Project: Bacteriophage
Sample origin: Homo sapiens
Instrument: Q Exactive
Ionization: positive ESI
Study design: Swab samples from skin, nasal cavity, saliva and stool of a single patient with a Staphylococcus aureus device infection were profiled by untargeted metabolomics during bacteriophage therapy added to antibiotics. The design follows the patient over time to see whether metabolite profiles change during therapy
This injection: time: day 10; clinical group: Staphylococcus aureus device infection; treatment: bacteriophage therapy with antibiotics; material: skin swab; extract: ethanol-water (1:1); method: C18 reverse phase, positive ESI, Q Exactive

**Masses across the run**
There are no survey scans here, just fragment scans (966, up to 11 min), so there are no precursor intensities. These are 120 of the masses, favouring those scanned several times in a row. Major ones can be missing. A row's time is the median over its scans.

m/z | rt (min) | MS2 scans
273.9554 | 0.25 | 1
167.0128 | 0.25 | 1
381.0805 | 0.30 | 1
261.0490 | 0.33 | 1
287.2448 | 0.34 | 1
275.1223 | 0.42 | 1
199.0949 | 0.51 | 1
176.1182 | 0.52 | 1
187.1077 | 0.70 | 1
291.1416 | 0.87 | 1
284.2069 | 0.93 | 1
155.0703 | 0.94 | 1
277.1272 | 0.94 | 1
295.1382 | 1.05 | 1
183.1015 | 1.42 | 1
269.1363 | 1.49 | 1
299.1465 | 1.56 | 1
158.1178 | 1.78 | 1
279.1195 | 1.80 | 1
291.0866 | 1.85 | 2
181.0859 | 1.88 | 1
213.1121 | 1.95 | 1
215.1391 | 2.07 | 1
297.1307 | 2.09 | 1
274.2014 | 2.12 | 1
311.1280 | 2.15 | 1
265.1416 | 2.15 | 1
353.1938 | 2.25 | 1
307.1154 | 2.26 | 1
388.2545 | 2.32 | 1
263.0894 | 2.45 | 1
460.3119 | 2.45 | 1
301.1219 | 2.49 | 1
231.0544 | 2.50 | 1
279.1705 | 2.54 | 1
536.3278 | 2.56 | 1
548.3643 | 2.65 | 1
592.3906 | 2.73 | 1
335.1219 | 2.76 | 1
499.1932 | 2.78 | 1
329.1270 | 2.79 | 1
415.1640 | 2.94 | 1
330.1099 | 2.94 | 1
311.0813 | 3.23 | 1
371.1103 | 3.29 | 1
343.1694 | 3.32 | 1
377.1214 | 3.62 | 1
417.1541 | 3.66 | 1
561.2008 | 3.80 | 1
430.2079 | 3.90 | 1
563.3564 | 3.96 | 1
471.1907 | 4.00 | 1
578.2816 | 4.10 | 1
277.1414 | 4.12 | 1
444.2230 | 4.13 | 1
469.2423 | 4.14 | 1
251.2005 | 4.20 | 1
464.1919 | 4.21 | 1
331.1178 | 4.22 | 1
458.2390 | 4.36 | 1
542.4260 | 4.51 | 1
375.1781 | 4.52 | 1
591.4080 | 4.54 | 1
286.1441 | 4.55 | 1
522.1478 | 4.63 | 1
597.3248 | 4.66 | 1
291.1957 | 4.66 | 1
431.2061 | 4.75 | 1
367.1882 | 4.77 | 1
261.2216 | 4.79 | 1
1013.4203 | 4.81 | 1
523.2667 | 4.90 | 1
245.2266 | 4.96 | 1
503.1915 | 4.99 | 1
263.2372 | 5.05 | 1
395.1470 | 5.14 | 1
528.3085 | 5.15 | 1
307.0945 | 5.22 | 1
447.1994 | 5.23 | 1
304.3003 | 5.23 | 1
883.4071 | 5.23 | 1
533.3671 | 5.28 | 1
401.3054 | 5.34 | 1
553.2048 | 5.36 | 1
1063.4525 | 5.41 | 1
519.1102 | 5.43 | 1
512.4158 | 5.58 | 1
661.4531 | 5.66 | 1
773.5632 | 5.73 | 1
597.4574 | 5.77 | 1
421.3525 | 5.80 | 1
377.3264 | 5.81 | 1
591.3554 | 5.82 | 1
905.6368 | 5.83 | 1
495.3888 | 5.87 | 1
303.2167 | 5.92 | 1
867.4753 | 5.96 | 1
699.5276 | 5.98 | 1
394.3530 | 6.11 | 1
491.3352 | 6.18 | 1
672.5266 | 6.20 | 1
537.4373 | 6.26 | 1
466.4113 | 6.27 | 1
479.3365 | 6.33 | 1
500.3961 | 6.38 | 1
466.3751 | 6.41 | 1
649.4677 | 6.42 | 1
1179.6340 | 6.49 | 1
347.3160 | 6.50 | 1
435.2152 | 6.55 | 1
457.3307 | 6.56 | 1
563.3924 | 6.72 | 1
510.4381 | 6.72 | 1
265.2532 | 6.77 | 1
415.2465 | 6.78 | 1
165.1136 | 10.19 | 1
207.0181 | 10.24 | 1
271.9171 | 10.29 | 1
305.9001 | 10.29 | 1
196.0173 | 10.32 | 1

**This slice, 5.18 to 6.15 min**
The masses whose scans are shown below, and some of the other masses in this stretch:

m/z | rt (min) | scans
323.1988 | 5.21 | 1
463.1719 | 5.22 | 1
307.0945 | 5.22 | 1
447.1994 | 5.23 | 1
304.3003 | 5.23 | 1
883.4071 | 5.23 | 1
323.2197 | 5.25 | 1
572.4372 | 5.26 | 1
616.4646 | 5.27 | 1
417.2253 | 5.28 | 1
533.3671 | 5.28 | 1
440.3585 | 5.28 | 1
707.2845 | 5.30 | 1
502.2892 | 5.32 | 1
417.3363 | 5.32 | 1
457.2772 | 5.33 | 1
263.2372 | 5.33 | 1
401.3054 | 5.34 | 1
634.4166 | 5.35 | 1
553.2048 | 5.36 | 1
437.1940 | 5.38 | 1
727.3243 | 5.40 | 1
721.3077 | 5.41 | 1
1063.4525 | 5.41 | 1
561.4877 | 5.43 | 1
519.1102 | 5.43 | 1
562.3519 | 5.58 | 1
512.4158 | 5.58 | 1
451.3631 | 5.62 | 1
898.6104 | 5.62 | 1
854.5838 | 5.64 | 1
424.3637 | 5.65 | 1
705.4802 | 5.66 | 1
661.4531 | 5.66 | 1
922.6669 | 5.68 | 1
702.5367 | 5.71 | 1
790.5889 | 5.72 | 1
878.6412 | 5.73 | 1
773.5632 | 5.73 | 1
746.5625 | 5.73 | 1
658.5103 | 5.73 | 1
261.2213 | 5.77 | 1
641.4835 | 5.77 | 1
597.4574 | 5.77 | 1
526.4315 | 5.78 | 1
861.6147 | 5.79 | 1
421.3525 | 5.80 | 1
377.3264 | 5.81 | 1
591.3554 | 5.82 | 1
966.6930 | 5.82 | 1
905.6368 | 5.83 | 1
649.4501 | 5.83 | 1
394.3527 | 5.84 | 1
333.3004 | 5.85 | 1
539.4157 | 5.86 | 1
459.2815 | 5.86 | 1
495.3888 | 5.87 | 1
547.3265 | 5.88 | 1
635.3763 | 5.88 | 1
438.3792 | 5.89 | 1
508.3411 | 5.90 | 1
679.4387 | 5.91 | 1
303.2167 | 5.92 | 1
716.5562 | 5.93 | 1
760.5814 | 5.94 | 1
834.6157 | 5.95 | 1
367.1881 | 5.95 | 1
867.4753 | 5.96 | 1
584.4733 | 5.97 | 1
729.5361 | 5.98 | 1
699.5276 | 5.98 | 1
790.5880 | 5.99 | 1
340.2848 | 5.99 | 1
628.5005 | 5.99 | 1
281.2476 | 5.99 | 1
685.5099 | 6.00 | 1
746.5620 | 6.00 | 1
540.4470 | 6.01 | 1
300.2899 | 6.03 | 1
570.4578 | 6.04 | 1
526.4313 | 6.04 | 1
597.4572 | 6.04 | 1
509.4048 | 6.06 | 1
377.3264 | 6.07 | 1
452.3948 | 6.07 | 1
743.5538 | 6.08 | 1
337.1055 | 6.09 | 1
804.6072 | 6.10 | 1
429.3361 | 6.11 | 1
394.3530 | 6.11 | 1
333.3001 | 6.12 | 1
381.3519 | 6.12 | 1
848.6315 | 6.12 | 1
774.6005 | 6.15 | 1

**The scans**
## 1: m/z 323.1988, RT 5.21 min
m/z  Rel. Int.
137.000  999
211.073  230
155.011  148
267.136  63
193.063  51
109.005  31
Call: Likely butyl 3-dibutoxyphosphorylpropanoate, CCCCOC(=O)CCP(=O)(OCCCC)OCCCC (C15H31O5P, [M+H]+). Estimated probability 0.73.
Fragment ions: 137.000 = C3H6O4P+ | 155.011 = C3H8O5P+ | 193.063 = C7H14O4P+ | 211.073 = C7H16O5P+ | 267.136 = C11H24O5P+ (C4H8 lost)
Chance of each structure for C15H31O5P [M+H]+: 0.73 butyl 3-dibutoxyphosphorylpropanoate, CCCCOC(=O)CCP(=O)(OCCCC)OCCCC | 0.27 something else

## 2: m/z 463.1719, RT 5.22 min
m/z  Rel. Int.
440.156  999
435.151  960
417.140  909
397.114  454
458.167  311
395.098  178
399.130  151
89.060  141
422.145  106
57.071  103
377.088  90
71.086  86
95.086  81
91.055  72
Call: Small ions: 95.086 C7H11+, 91.055 C7H7+, 89.060 C4H9O2+, 71.086 C5H11+, 57.071 C4H9+. No confident formula. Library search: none.

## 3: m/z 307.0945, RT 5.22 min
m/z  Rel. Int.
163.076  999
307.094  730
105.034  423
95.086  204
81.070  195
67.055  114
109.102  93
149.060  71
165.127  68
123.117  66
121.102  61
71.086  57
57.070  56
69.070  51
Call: Ion C17H16NaO4+, likely [M+Na]+ of C17H16O4; structure open. Estimated probability 0.89.
Fragment ions: 57.070 = C4H9+ | 67.055 = C5H7+ | 69.070 = C5H9+ | 71.086 = C5H11+ | 81.070 = C6H9+ | 95.086 = C7H11+ | 105.034 = C7H5O+ | 121.102 = C9H13+ | 149.060 = C9H9O2+ | 163.076 = C10H11O2+ | 307.094 = C17H16NaO4+ (precursor)
Chance of each structure for C17H16O4 [M+Na]+: 0.47 CC(COC(=O)c1ccccc1)OC(=O)c1ccccc1 | 0.14 3-benzoyloxypropyl benzoate, O=C(OCCCOC(=O)c1ccccc1)c1ccccc1 | 0.39 something else

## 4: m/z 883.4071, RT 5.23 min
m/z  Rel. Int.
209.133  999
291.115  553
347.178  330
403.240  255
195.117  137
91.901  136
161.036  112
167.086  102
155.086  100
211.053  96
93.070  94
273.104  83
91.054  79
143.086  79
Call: Small ions: 155.086 C12H11+, 143.086 C11H11+, 93.070 C7H9+, 91.054 C7H7+. No confident formula. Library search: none.

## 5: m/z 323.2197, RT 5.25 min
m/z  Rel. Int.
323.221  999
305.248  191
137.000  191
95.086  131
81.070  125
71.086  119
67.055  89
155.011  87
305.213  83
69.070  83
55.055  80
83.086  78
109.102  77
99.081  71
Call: Ion formula probably C17H32NaO4+. This ion alone may not settle the call. Estimated probability 0.82.
Fragment ions: 55.055 = C4H7+ | 67.055 = C5H7+ | 69.070 = C5H9+ | 71.086 = C5H11+ | 81.070 = C6H9+ | 83.086 = C6H11+ | 95.086 = C7H11+ | 99.081 = C6H11O+ | 109.102 = C8H13+ | 323.221 = C17H32NaO4+ (precursor)

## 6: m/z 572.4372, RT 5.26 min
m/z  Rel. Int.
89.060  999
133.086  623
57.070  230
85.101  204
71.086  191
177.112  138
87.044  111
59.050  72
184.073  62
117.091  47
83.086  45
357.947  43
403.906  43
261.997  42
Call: [M+NH4]+ of C28H58O10; a weak lead is CCCCCCCCCCOCCOCCOCCOCCOCCOCCOCCOCCOCCO or something close to it. Estimated probability 0.52.
Fragment ions: 57.070 = C4H9+ | 59.050 = C3H7O+ | 71.086 = C5H11+ | 83.086 = C6H11+ | 85.101 = C6H13+ | 87.044 = C4H7O2+ | 89.060 = C4H9O2+ | 117.091 = C6H13O2+ | 133.086 = C6H13O3+ | 177.112 = C8H17O4+

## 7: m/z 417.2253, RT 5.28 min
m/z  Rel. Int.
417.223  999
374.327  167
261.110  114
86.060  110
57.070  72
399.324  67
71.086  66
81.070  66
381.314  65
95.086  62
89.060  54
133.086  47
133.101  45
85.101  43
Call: Ion formula probably C22H34NaO6+. Estimated probability 0.55.
Fragment ions: 57.070 = C4H9+ | 71.086 = C5H11+ | 81.070 = C6H9+ | 85.101 = C6H13+ | 95.086 = C7H11+ | 133.101 = C10H13+ | 261.110 = C13H18NaO4+ | 417.223 = C22H34NaO6+ (precursor)

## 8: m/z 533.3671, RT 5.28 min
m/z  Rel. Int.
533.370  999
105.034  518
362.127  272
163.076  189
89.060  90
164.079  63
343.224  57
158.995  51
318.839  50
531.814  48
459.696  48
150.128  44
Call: Small ions: 150.128 C10H16N+, 89.060 C4H9O2+. No confident formula. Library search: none.

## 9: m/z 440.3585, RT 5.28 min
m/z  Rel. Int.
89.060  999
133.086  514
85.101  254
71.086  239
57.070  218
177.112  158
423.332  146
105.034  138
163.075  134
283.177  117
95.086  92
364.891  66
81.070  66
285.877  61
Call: [M+NH4]+ of C22H46O7; a weak lead is CCCCCCCCCCOCCOCCOCCOCCOCCOCCO or something close to it. Estimated probability 0.62.
Fragment ions: 57.070 = C4H9+ | 71.086 = C5H11+ | 81.070 = C6H9+ | 85.101 = C6H13+ | 89.060 = C4H9O2+ | 95.086 = C7H11+ | 105.034 = C7H5O+ | 133.086 = C6H13O3+ | 163.075 = C10H11O2+ | 177.112 = C8H17O4+ | 423.332 = C22H47O7+ (NH3 lost)

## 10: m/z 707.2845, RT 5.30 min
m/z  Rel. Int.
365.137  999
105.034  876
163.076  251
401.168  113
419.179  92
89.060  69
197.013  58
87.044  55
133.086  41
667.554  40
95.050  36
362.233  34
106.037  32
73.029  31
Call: [2M+Na]+ of C20H22O5; a weak lead is Di(propylene glycol) dibenzoate, CC(COCC(C)OC(=O)c1ccccc1)OC(=O)c1ccccc1 or something close to it. This ion alone may not settle the call. Estimated probability 0.51.
Fragment ions: 87.044 = C4H7O2+ | 105.034 = C7H5O+ | 163.076 = C10H11O2+ | 365.137 = C20H22NaO5+

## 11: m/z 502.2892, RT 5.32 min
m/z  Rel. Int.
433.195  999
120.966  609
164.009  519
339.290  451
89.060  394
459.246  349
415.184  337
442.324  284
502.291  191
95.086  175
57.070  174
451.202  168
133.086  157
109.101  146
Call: Ion formula C23H46NNaO7P+; adduct and structure open.

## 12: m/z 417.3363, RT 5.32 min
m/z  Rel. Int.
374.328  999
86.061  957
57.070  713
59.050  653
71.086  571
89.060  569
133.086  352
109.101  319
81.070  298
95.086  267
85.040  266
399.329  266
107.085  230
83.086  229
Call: Ion formula C27H45O3+; adduct and structure open. Estimated probability 0.90.
Fragment ions: 57.070 = C4H9+ | 59.050 = C3H7O+ | 71.086 = C5H11+ | 81.070 = C6H9+ | 83.086 = C6H11+ | 95.086 = C7H11+ | 107.085 = C8H11+ | 109.101 = C8H13+
Chance of each structure: 0.22 Secalciferol, C=C1CCC(O)CC1=CC=C1CCCC2(C)C1CCC2C(C)CCC(O)C(C)(C)O as [M+H]+ | 0.14 DHCEO, CC(C)CCCC(C)C1CCC2C3=CC(=O)C4(O)CC(O)CCC4(C)C3CCC21C as [M+H]+ | 0.04 CC(C)CCCC(C)C1CCC2C3CCC4CC(=O)OC(=O)CC4(C)C3CCC12C as [M+H]+ | 0.03 (2-hydroxy-3-phenoxypropyl) octadecanoate, CCCCCCCCCCCCCCCCCC(=O)OCC(O)COc1ccccc1 as [M+H-H2O]+ | 0.57 something else

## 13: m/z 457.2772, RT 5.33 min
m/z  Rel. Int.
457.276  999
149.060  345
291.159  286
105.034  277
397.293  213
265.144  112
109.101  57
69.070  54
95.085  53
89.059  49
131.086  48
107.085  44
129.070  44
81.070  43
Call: Tentatively Bis[2-(2-butoxyethoxy)ethyl] hexandioate, CCCCOCCOCCOC(=O)CCCCC(=O)OCCOCCOCCCC (C22H42O8, [M+Na]+). This ion alone may not settle the call. Estimated probability 0.60.
Fragment ions: 69.070 = C5H9+ | 81.070 = C6H9+ | 89.059 = C4H9O2+ | 95.085 = C7H11+ | 105.034 = C7H5O+ | 107.085 = C8H11+ | 109.101 = C8H13+ | 129.070 = C10H9+ | 131.086 = C10H11+ | 149.060 = C9H9O2+ | 457.276 = C22H42NaO8+ (precursor)

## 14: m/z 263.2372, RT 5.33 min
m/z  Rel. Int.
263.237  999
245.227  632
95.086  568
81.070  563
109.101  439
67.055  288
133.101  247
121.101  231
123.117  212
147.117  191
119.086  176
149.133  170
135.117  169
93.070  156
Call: Ion formula C18H31O+; adduct and structure open. Estimated probability 1.00.
Fragment ions: 67.055 = C5H7+ | 81.070 = C6H9+ | 93.070 = C7H9+ | 95.086 = C7H11+ | 109.101 = C8H13+ | 119.086 = C9H11+ | 121.101 = C9H13+ | 123.117 = C9H15+ | 133.101 = C10H13+ | 135.117 = C10H15+ | 147.117 = C11H15+ | 149.133 = C11H17+ | 245.227 = C18H29+ (H2O lost) | 263.237 = C18H31O+ (precursor)

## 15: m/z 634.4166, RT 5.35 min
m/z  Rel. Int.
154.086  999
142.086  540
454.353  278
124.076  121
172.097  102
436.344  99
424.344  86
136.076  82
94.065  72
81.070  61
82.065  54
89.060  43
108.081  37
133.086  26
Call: Mass differences fit C6H12O6 to 454.353. Formula candidates: C32H60NO11+ 0.78. If C32H60NO11+: assigned product ions: 454.353 C26H48NO5+, 436.344 C26H46NO4+, 424.344 C25H46NO4+, 172.097 C8H14NO3+, 154.086 C8H12NO2+, 89.060 C4H9O2+, 81.070 C6H9+. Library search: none.

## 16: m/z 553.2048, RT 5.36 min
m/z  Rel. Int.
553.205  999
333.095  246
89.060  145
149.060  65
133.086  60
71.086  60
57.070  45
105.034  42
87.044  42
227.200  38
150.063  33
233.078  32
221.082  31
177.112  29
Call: Ion C28H34NaO10+, likely [M+Na]+ of C28H34O10; structure open. This ion alone may not settle the call. Estimated probability 0.90.
Fragment ions: 57.070 = C4H9+ | 71.086 = C5H11+ | 87.044 = C4H7O2+ | 89.060 = C4H9O2+ | 105.034 = C7H5O+ | 133.086 = C6H13O3+ | 149.060 = C9H9O2+ | 177.112 = C8H17O4+ | 221.082 = C12H13O4+ | 227.200 = C14H27O2+ | 233.078 = C11H14NaO4+ | 333.095 = C15H18NaO7+ | 553.205 = C28H34NaO10+ (precursor)

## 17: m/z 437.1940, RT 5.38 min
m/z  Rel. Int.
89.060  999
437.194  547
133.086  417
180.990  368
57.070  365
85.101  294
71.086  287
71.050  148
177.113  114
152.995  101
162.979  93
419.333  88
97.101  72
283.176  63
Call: Ion formula probably C24H30NaO6+. This scan alone may not settle the call. Estimated probability 0.69.
Fragment ions: 57.070 = C4H9+ | 71.050 = C4H7O+ | 71.086 = C5H11+ | 85.101 = C6H13+ | 97.101 = C7H13+ | 437.194 = C24H30NaO6+ (precursor)

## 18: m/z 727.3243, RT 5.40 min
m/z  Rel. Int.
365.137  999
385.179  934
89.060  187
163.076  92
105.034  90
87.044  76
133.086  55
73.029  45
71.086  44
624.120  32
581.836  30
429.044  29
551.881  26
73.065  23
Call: Small ions: 133.086 C6H13O3+, 89.060 C4H9O2+, 87.044 C4H7O2+. Formula candidates: C39H52O11P+ 0.17; C44H48NaO8+ 0.10. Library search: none.

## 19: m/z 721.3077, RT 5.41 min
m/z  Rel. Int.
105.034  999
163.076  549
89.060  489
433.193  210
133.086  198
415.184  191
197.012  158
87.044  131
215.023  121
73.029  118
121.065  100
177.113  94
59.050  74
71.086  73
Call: Small ions: 133.086 C6H13O3+, 121.065 C8H9O+, 89.060 C4H9O2+, 87.044 C4H7O2+, 73.029 C3H5O2+, 71.086 C5H11+. No confident formula. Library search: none.

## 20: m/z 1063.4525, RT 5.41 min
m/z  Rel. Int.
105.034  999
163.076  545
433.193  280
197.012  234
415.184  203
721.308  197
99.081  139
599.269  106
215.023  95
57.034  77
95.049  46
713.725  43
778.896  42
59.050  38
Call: Small ions: 99.081 C6H11O+, 57.034 C3H5O+. No confident formula. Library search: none.

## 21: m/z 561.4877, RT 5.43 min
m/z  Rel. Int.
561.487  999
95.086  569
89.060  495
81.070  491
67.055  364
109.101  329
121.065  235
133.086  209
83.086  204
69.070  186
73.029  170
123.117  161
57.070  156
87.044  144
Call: Ion formula probably C36H65O4+. Estimated probability 0.56.
Fragment ions: 57.070 = C4H9+ | 67.055 = C5H7+ | 69.070 = C5H9+ | 73.029 = C3H5O2+ | 81.070 = C6H9+ | 83.086 = C6H11+ | 87.044 = C4H7O2+ | 95.086 = C7H11+ | 109.101 = C8H13+ | 121.065 = C8H9O+ | 123.117 = C9H15+ | 561.487 = C36H65O4+ (precursor)

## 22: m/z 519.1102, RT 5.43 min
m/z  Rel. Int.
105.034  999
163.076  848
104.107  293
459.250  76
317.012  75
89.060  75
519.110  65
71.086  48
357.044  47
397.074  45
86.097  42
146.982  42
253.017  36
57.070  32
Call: Small ions: 104.107 C5H14NO+, 89.060 C4H9O2+. Formula candidates: C20H27N2O10S2+ 0.10. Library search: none.

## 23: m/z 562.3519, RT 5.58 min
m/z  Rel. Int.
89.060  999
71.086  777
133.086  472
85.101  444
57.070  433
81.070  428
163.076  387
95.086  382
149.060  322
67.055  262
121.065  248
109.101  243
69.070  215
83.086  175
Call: Small ions: 133.086 C6H13O3+, 121.065 C8H9O+, 109.101 C8H13+, 95.086 C7H11+, 89.060 C4H9O2+, 85.101 C6H13+, 83.086 C6H11+, 81.070 C6H9+, 71.086 C5H11+, 69.070 C5H9+, 67.055 C5H7+, 57.070 C4H9+. Formula candidates: C28H53NO8P+ 0.16. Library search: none.

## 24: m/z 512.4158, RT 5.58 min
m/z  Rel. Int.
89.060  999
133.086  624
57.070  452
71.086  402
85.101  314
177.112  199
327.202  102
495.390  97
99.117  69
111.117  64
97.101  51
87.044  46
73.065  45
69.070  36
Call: [M+NH4]+ of C26H54O8; a weak lead is Dodecylheptaglycol, CCCCCCCCCCCCOCCOCCOCCOCCOCCOCCOCCO or something close to it. Estimated probability 0.54. Likely class: Organooxygen compounds.
Fragment ions: 57.070 = C4H9+ | 71.086 = C5H11+ | 73.065 = C4H9O+ | 85.101 = C6H13+ | 87.044 = C4H7O2+ | 89.060 = C4H9O2+ | 97.101 = C7H13+ | 99.117 = C7H15+ | 111.117 = C8H15+ | 133.086 = C6H13O3+ | 177.112 = C8H17O4+ | 327.202 = C14H31O8+ | 495.390 = C26H55O8+ (NH3 lost)

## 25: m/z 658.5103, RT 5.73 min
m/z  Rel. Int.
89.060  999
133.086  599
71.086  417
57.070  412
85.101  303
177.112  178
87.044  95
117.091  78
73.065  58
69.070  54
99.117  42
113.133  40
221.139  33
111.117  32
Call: [M+NH4]+ of C33H68O11; a weak lead is C13-Alcohol-10-ethoxylate, CCCCCCCCCCCCCOCCOCCOCCOCCOCCOCCOCCOCCOCCOCCO or something close to it. Estimated probability 0.53.
Fragment ions: 57.070 = C4H9+ | 69.070 = C5H9+ | 71.086 = C5H11+ | 73.065 = C4H9O+ | 85.101 = C6H13+ | 87.044 = C4H7O2+ | 89.060 = C4H9O2+ | 99.117 = C7H15+ | 117.091 = C6H13O2+ | 133.086 = C6H13O3+ | 177.112 = C8H17O4+
Chance of each structure for C33H68O11 [M+NH4]+: 0.38 C13-Alcohol-10-ethoxylate, CCCCCCCCCCCCCOCCOCCOCCOCCOCCOCCOCCOCCOCCOCCO | 0.04 CC(C)CCCCCCCCCCOCCOCCOCCOCCOCCOCCOCCOCCOCCOCCO | 0.58 something else

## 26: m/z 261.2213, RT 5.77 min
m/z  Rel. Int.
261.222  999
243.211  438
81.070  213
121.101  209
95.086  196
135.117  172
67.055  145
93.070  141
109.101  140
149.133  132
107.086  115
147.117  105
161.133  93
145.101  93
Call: Tentatively the lipid FA 18:3 (C18H30O2, [M+H-H2O]+). Estimated probability 0.53.
Fragment ions: 67.055 = C5H7+ | 81.070 = C6H9+ | 93.070 = C7H9+ | 95.086 = C7H11+ | 107.086 = C8H11+ | 109.101 = C8H13+ | 121.101 = C9H13+ | 135.117 = C10H15+ | 145.101 = C11H13+ | 147.117 = C11H15+ | 149.133 = C11H17+ | 161.133 = C12H17+ | 243.211 = C18H27+ (H2O lost) | 261.222 = C18H29O+ (precursor)

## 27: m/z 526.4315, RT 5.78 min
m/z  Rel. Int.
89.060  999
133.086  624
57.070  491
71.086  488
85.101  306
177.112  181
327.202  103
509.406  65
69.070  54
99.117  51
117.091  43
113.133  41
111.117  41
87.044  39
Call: [M+NH4]+ of C27H56O8; a weak lead is CCCCCCCCCCCCCOCCOCCOCCOCCOCCOCCOCCO or something close to it. Estimated probability 0.69.
Fragment ions: 57.070 = C4H9+ | 69.070 = C5H9+ | 71.086 = C5H11+ | 85.101 = C6H13+ | 99.117 = C7H15+ | 111.117 = C8H15+ | 113.133 = C8H17+ | 117.091 = C6H13O2+ | 327.202 = C14H31O8+ | 509.406 = C27H57O8+ (NH3 lost)

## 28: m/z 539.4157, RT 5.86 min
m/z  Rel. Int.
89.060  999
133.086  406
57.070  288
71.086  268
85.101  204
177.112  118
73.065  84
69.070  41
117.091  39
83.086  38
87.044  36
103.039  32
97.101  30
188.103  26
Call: Likely Octaethylene glycol monododecyl ether, CCCCCCCCCCCCOCCOCCOCCOCCOCCOCCOCCOCCO or a close isomer (C28H58O9, [M+H]+). Estimated probability 0.71.
Fragment ions: 57.070 = C4H9+ | 69.070 = C5H9+ | 71.086 = C5H11+ | 73.065 = C4H9O+ | 85.101 = C6H13+ | 89.060 = C4H9O2+ | 133.086 = C6H13O3+ | 177.112 = C8H17O4+

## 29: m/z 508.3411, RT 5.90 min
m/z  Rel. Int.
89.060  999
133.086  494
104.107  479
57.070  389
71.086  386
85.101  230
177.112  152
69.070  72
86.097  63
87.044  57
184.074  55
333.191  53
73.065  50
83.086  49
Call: Formula candidates: C25H51NO7P+ 0.51. The first would be C25H50NO7P as [M+H]+. If C25H51NO7P+: fragments: 184.074 C5H15NO4P+, 104.107 C5H14NO+, 87.044 C4H7O2+, 86.097 C5H12N+, 85.101 C6H13+, 83.086 C6H11+, 73.065 C4H9O+, 71.086 C5H11+, 69.070 C5H9+, 57.070 C4H9+. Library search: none.

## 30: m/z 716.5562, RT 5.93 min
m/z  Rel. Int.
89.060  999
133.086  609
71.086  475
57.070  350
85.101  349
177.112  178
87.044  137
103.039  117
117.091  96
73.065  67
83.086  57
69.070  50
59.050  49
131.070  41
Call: [M+NH4]+ of C36H74O12; a weak lead is CCCCCCCCCCCCCCOCCOCCOCCOCCOCCOCCOCCOCCOCCOCCOCCO or something close to it. Estimated probability 0.56.
Fragment ions: 57.070 = C4H9+ | 59.050 = C3H7O+ | 69.070 = C5H9+ | 71.086 = C5H11+ | 73.065 = C4H9O+ | 83.086 = C6H11+ | 85.101 = C6H13+ | 87.044 = C4H7O2+ | 89.060 = C4H9O2+ | 103.039 = C4H7O3+ | 117.091 = C6H13O2+ | 131.070 = C6H11O3+ | 133.086 = C6H13O3+ | 177.112 = C8H17O4+

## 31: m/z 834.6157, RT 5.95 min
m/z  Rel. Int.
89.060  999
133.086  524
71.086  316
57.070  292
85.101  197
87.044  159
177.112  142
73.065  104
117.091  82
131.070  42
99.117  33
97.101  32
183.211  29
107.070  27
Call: Ion C41H88NO15+, likely [M+NH4]+ of C41H84O15; structure open. Estimated probability 0.83. Likely class: Organooxygen compounds.
Fragment ions: 57.070 = C4H9+ | 71.086 = C5H11+ | 73.065 = C4H9O+ | 85.101 = C6H13+ | 87.044 = C4H7O2+ | 89.060 = C4H9O2+ | 117.091 = C6H13O2+ | 131.070 = C6H11O3+ | 133.086 = C6H13O3+ | 177.112 = C8H17O4+
Chance of each structure for C41H84O15 [M+NH4]+: 0.28 CCCCCCCCCCCCCOCCOCCOCCOCCOCCOCCOCCOCCOCCOCCOCCOCCOCCOCCO | 0.06 CC(C)CCCCCCCCCCOCCOCCOCCOCCOCCOCCOCCOCCOCCOCCOCCOCCOCCOCCO | 0.66 something else

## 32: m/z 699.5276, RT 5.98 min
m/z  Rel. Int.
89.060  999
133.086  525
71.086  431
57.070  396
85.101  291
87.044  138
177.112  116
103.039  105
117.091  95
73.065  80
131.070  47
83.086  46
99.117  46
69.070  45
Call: Comes out with scan 30, and together they fit one molecule, C36H74O12, as [M+NH4]+ there and [M+H]+ here. [M+H]+ of C36H74O12; a weak lead is CCCCCCCCCCCCCCOCCOCCOCCOCCOCCOCCOCCOCCOCCOCCOCCO or something close to it. Estimated probability 0.54. Likely class: Organooxygen compounds.
Fragment ions: 57.070 = C4H9+ | 69.070 = C5H9+ | 71.086 = C5H11+ | 73.065 = C4H9O+ | 83.086 = C6H11+ | 85.101 = C6H13+ | 87.044 = C4H7O2+ | 89.060 = C4H9O2+ | 99.117 = C7H15+ | 103.039 = C4H7O3+ | 117.091 = C6H13O2+ | 131.070 = C6H11O3+ | 133.086 = C6H13O3+ | 177.112 = C8H17O4+

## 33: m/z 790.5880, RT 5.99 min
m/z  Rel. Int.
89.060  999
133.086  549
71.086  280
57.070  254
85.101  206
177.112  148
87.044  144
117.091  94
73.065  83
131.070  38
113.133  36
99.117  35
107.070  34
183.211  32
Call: Ion C39H84NO14+, likely [M+NH4]+ of C39H80O14; structure open. Estimated probability 0.90.
Fragment ions: 57.070 = C4H9+ | 71.086 = C5H11+ | 73.065 = C4H9O+ | 85.101 = C6H13+ | 87.044 = C4H7O2+ | 89.060 = C4H9O2+ | 117.091 = C6H13O2+ | 133.086 = C6H13O3+ | 177.112 = C8H17O4+
Chance of each structure for C39H80O14 [M+NH4]+: 0.26 CCCCCCCCCCCCCOCCOCCOCCOCCOCCOCCOCCOCCOCCOCCOCCOCCOCCO | 0.05 CC(C)CCCCCCCCCCOCCOCCOCCOCCOCCOCCOCCOCCOCCOCCOCCOCCOCCO | 0.69 something else

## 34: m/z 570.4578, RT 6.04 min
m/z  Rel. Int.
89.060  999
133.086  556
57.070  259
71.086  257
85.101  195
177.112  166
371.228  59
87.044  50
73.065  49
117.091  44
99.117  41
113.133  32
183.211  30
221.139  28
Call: [M+NH4]+ of C29H60O9; a weak lead is CCCCCCCCCCCCCOCCOCCOCCOCCOCCOCCOCCOCCO or something close to it. Estimated probability 0.52.
Fragment ions: 57.070 = C4H9+ | 71.086 = C5H11+ | 73.065 = C4H9O+ | 85.101 = C6H13+ | 87.044 = C4H7O2+ | 89.060 = C4H9O2+ | 99.117 = C7H15+ | 117.091 = C6H13O2+ | 133.086 = C6H13O3+ | 177.112 = C8H17O4+ | 371.228 = C16H35O9+
Chance of each structure for C29H60O9 [M+NH4]+: 0.41 CCCCCCCCCCCCCOCCOCCOCCOCCOCCOCCOCCOCCO | 0.10 CC(C)CCCCCCCCCCOCCOCCOCCOCCOCCOCCOCCOCCO | 0.49 something else

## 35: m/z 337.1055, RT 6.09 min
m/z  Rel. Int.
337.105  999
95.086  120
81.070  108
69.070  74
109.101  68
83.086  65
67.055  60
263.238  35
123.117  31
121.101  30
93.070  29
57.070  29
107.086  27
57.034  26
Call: Ion C18H18NaO5+, likely [M+Na]+ of C18H18O5; structure open. Estimated probability 0.75.
Fragment ions: 57.034 = C3H5O+ | 57.070 = C4H9+ | 67.055 = C5H7+ | 69.070 = C5H9+ | 81.070 = C6H9+ | 83.086 = C6H11+ | 93.070 = C7H9+ | 95.086 = C7H11+ | 107.086 = C8H11+ | 109.101 = C8H13+ | 121.101 = C9H13+ | 337.105 = C18H18NaO5+ (precursor)

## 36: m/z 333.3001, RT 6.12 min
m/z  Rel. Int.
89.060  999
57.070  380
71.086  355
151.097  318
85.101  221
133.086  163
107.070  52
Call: [M+H]+ of C19H40O4; a weak lead is 2-[2-(2-tridecoxyethoxy)ethoxy]ethanol, CCCCCCCCCCCCCOCCOCCOCCO or something close to it. Estimated probability 0.65.
Fragment ions: 57.070 = C4H9+ | 71.086 = C5H11+ | 85.101 = C6H13+ | 107.070 = C4H11O3+ | 151.097 = C6H15O4+

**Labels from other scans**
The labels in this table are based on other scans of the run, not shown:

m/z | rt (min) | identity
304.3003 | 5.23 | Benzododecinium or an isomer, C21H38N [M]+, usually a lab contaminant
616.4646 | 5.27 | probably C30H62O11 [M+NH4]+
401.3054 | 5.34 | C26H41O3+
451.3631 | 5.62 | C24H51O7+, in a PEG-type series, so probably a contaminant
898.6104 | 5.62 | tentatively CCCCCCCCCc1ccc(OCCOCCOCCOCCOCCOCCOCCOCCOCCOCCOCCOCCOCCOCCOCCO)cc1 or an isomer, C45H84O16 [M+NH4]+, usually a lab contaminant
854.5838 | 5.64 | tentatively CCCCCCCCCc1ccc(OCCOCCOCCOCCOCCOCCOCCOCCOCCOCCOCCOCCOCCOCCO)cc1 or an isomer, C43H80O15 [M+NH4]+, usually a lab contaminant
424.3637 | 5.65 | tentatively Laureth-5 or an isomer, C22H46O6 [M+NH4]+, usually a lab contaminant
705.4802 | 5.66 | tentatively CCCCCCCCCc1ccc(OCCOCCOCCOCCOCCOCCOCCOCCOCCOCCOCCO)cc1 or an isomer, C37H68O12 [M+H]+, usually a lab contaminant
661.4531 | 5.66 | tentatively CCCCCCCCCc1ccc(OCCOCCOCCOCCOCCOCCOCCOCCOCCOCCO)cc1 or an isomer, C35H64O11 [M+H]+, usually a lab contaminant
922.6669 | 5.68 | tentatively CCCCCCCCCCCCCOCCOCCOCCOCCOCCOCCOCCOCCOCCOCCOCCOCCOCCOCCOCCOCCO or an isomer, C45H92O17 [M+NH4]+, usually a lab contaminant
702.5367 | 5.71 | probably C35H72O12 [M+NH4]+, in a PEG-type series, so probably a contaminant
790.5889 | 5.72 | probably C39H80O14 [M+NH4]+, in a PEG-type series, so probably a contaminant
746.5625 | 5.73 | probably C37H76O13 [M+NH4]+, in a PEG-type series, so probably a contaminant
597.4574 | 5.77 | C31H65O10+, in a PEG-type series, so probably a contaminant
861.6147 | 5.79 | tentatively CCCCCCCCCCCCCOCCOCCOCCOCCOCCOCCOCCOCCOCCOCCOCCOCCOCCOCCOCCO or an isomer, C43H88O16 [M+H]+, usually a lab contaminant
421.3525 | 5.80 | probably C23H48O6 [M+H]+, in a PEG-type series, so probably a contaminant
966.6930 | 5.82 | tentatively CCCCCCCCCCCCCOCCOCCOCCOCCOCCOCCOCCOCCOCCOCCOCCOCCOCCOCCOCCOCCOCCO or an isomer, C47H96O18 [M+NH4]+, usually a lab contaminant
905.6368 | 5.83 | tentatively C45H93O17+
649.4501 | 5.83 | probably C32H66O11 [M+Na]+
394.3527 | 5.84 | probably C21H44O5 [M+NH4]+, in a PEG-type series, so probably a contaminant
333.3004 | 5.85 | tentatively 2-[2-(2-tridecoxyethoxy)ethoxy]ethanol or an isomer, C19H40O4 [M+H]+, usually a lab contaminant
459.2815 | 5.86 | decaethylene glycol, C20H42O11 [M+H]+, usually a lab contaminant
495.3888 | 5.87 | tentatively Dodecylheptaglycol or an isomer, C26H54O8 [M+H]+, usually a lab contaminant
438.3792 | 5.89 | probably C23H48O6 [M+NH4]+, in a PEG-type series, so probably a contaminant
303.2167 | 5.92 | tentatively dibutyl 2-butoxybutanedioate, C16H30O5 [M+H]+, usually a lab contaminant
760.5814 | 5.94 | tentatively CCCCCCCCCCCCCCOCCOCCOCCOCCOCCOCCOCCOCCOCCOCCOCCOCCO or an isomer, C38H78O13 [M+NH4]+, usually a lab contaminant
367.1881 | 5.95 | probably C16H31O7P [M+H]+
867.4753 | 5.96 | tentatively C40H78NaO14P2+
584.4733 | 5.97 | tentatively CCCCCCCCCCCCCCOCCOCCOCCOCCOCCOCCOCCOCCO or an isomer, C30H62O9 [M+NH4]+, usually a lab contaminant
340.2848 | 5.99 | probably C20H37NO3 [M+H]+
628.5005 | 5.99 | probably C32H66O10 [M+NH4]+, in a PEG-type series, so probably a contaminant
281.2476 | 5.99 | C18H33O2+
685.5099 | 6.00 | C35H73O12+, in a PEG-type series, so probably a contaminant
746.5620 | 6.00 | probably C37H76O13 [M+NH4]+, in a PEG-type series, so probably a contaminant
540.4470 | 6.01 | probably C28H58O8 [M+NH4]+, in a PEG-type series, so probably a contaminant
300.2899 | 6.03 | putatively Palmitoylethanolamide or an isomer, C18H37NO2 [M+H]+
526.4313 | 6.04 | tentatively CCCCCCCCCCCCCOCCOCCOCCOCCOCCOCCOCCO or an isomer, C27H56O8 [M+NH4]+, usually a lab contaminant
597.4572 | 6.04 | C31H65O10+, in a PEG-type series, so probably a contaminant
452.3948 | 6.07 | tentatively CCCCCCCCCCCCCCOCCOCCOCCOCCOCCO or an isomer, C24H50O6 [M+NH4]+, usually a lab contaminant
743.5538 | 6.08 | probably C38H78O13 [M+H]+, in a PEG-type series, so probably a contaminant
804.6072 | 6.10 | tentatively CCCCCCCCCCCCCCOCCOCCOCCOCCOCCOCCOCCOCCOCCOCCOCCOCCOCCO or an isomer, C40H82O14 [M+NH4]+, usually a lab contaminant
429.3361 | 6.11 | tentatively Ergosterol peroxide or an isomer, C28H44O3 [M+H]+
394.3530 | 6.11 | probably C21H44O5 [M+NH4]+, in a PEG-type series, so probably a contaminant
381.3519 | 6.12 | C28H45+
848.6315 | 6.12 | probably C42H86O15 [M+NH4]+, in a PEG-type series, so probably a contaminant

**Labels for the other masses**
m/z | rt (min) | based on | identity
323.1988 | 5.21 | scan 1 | likely butyl 3-dibutoxyphosphorylpropanoate, C15H31O5P [M+H]+, usually a lab contaminant
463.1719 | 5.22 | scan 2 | no label
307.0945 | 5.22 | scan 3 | probably C17H16O4 [M+Na]+
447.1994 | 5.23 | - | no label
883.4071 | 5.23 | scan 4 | no label
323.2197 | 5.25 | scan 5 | tentatively C17H32NaO4+
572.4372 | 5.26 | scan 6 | tentatively CCCCCCCCCCOCCOCCOCCOCCOCCOCCOCCOCCOCCO or an isomer, C28H58O10 [M+NH4]+, usually a lab contaminant
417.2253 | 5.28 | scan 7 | tentatively C22H34NaO6+
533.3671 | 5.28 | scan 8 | no label
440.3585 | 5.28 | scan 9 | tentatively CCCCCCCCCCOCCOCCOCCOCCOCCOCCO or an isomer, C22H46O7 [M+NH4]+, usually a lab contaminant
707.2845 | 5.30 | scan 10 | tentatively Di(propylene glycol) dibenzoate or an isomer, C20H22O5 [2M+Na]+, usually a lab contaminant
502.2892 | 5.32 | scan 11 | probably C23H46NNaO7P+
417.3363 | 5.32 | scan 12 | C27H45O3+
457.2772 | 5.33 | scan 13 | tentatively Bis[2-(2-butoxyethoxy)ethyl] hexandioate, C22H42O8 [M+Na]+, usually a lab contaminant
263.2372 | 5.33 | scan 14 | C18H31O+
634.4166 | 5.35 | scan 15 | no label
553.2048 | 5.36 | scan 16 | probably C28H34O10 [M+Na]+
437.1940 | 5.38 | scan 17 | tentatively C24H30NaO6+
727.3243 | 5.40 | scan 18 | no label
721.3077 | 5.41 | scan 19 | no label
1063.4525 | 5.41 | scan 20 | no label
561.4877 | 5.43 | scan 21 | tentatively C36H65O4+
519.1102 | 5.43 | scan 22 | no label
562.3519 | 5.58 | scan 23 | no label
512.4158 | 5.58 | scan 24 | tentatively Dodecylheptaglycol or an isomer, C26H54O8 [M+NH4]+, usually a lab contaminant
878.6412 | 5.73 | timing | probably [M+NH4]+ of the molecule that gives 861.6147 (C43H88O16), usually a lab contaminant
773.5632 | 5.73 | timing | probably [M+H]+ of the molecule that gives 790.5889 (C39H80O14), in a PEG-type series, so probably a contaminant
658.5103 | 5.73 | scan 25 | tentatively C13-Alcohol-10-ethoxylate or an isomer, C33H68O11 [M+NH4]+, usually a lab contaminant
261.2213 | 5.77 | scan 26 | tentatively FA 18:3, C18H30O2 [M+H-H2O]+
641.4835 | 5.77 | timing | probably [M+H]+ of the molecule that gives 658.5103 (tentatively C13-Alcohol-10-ethoxylate or an isomer), usually a lab contaminant
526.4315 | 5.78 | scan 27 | tentatively CCCCCCCCCCCCCOCCOCCOCCOCCOCCOCCOCCO or an isomer, C27H56O8 [M+NH4]+, usually a lab contaminant
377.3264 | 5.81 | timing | probably [M+H]+ of the molecule that gives 394.3527 (C21H44O5), in a PEG-type series, so probably a contaminant
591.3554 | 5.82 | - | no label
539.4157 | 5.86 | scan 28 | likely Octaethylene glycol monododecyl ether or an isomer, C28H58O9 [M+H]+, usually a lab contaminant
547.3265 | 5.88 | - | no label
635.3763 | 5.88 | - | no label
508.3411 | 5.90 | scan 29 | no label
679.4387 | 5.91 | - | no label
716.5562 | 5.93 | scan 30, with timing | probably [M+NH4]+ of the molecule that gives 699.5276 (C36H74O12), usually a lab contaminant
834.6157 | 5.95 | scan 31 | probably C41H84O15 [M+NH4]+, in a PEG-type series, so probably a contaminant
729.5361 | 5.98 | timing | probably [M+H]+ of the molecule that gives 746.5620 (C37H76O13), in a PEG-type series, so probably a contaminant
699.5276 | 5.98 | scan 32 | tentatively CCCCCCCCCCCCCCOCCOCCOCCOCCOCCOCCOCCOCCOCCOCCOCCO or an isomer, C36H74O12 [M+H]+, usually a lab contaminant
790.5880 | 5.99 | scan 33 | probably C39H80O14 [M+NH4]+, in a PEG-type series, so probably a contaminant
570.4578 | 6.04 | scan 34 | tentatively CCCCCCCCCCCCCOCCOCCOCCOCCOCCOCCOCCOCCO or an isomer, C29H60O9 [M+NH4]+, usually a lab contaminant
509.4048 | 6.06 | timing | probably [M+H]+ of the molecule that gives 526.4313 (tentatively CCCCCCCCCCCCCOCCOCCOCCOCCOCCOCCOCCO or an isomer), usually a lab contaminant
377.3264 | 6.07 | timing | probably [M+H]+ of the molecule that gives 394.3530 (C21H44O5), in a PEG-type series, so probably a contaminant
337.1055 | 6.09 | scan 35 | probably C18H18O5 [M+Na]+
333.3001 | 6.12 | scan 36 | tentatively 2-[2-(2-tridecoxyethoxy)ethoxy]ethanol or an isomer, C19H40O4 [M+H]+, usually a lab contaminant
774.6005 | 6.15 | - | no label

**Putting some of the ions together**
- At 5.72 min, 2 masses probably come from one molecule, C39H80O14, in a PEG-type series, so probably a contaminant: 790.5889 [M+NH4]+ and 773.5632 [M+H]+.
- At 5.73 min, 2 masses probably come from one molecule, tentatively C13-Alcohol-10-ethoxylate or an isomer (C33H68O11), usually a lab contaminant: 658.5103 [M+NH4]+ and 641.4835 [M+H]+.
- At 5.79 min, 2 masses probably come from one molecule, tentatively CCCCCCCCCCCCCOCCOCCOCCOCCOCCOCCOCCOCCOCCOCCOCCOCCOCCOCCOCCO or an isomer (C43H88O16), usually a lab contaminant: 861.6147 [M+H]+ and 878.6412 [M+NH4]+.
- At 5.84 min, 2 masses probably come from one molecule, C21H44O5, in a PEG-type series, so probably a contaminant: 394.3527 [M+NH4]+ and 377.3264 [M+H]+.
- At 5.98 min, 2 masses probably come from one molecule, tentatively CCCCCCCCCCCCCCOCCOCCOCCOCCOCCOCCOCCOCCOCCOCCOCCO or an isomer (C36H74O12), usually a lab contaminant: 699.5276 [M+H]+ and 716.5562 [M+NH4]+.
- At 6.00 min, 2 masses probably come from one molecule, C37H76O13, in a PEG-type series, so probably a contaminant: 746.5620 [M+NH4]+ and 729.5361 [M+H]+.
- At 6.04 min, 2 masses probably come from one molecule, tentatively CCCCCCCCCCCCCOCCOCCOCCOCCOCCOCCOCCO or an isomer (C27H56O8), usually a lab contaminant: 526.4313 [M+NH4]+ and 509.4048 [M+H]+.
- At 6.11 min, 2 masses probably come from one molecule, C21H44O5, in a PEG-type series, so probably a contaminant: 394.3530 [M+NH4]+ and 377.3264 [M+H]+.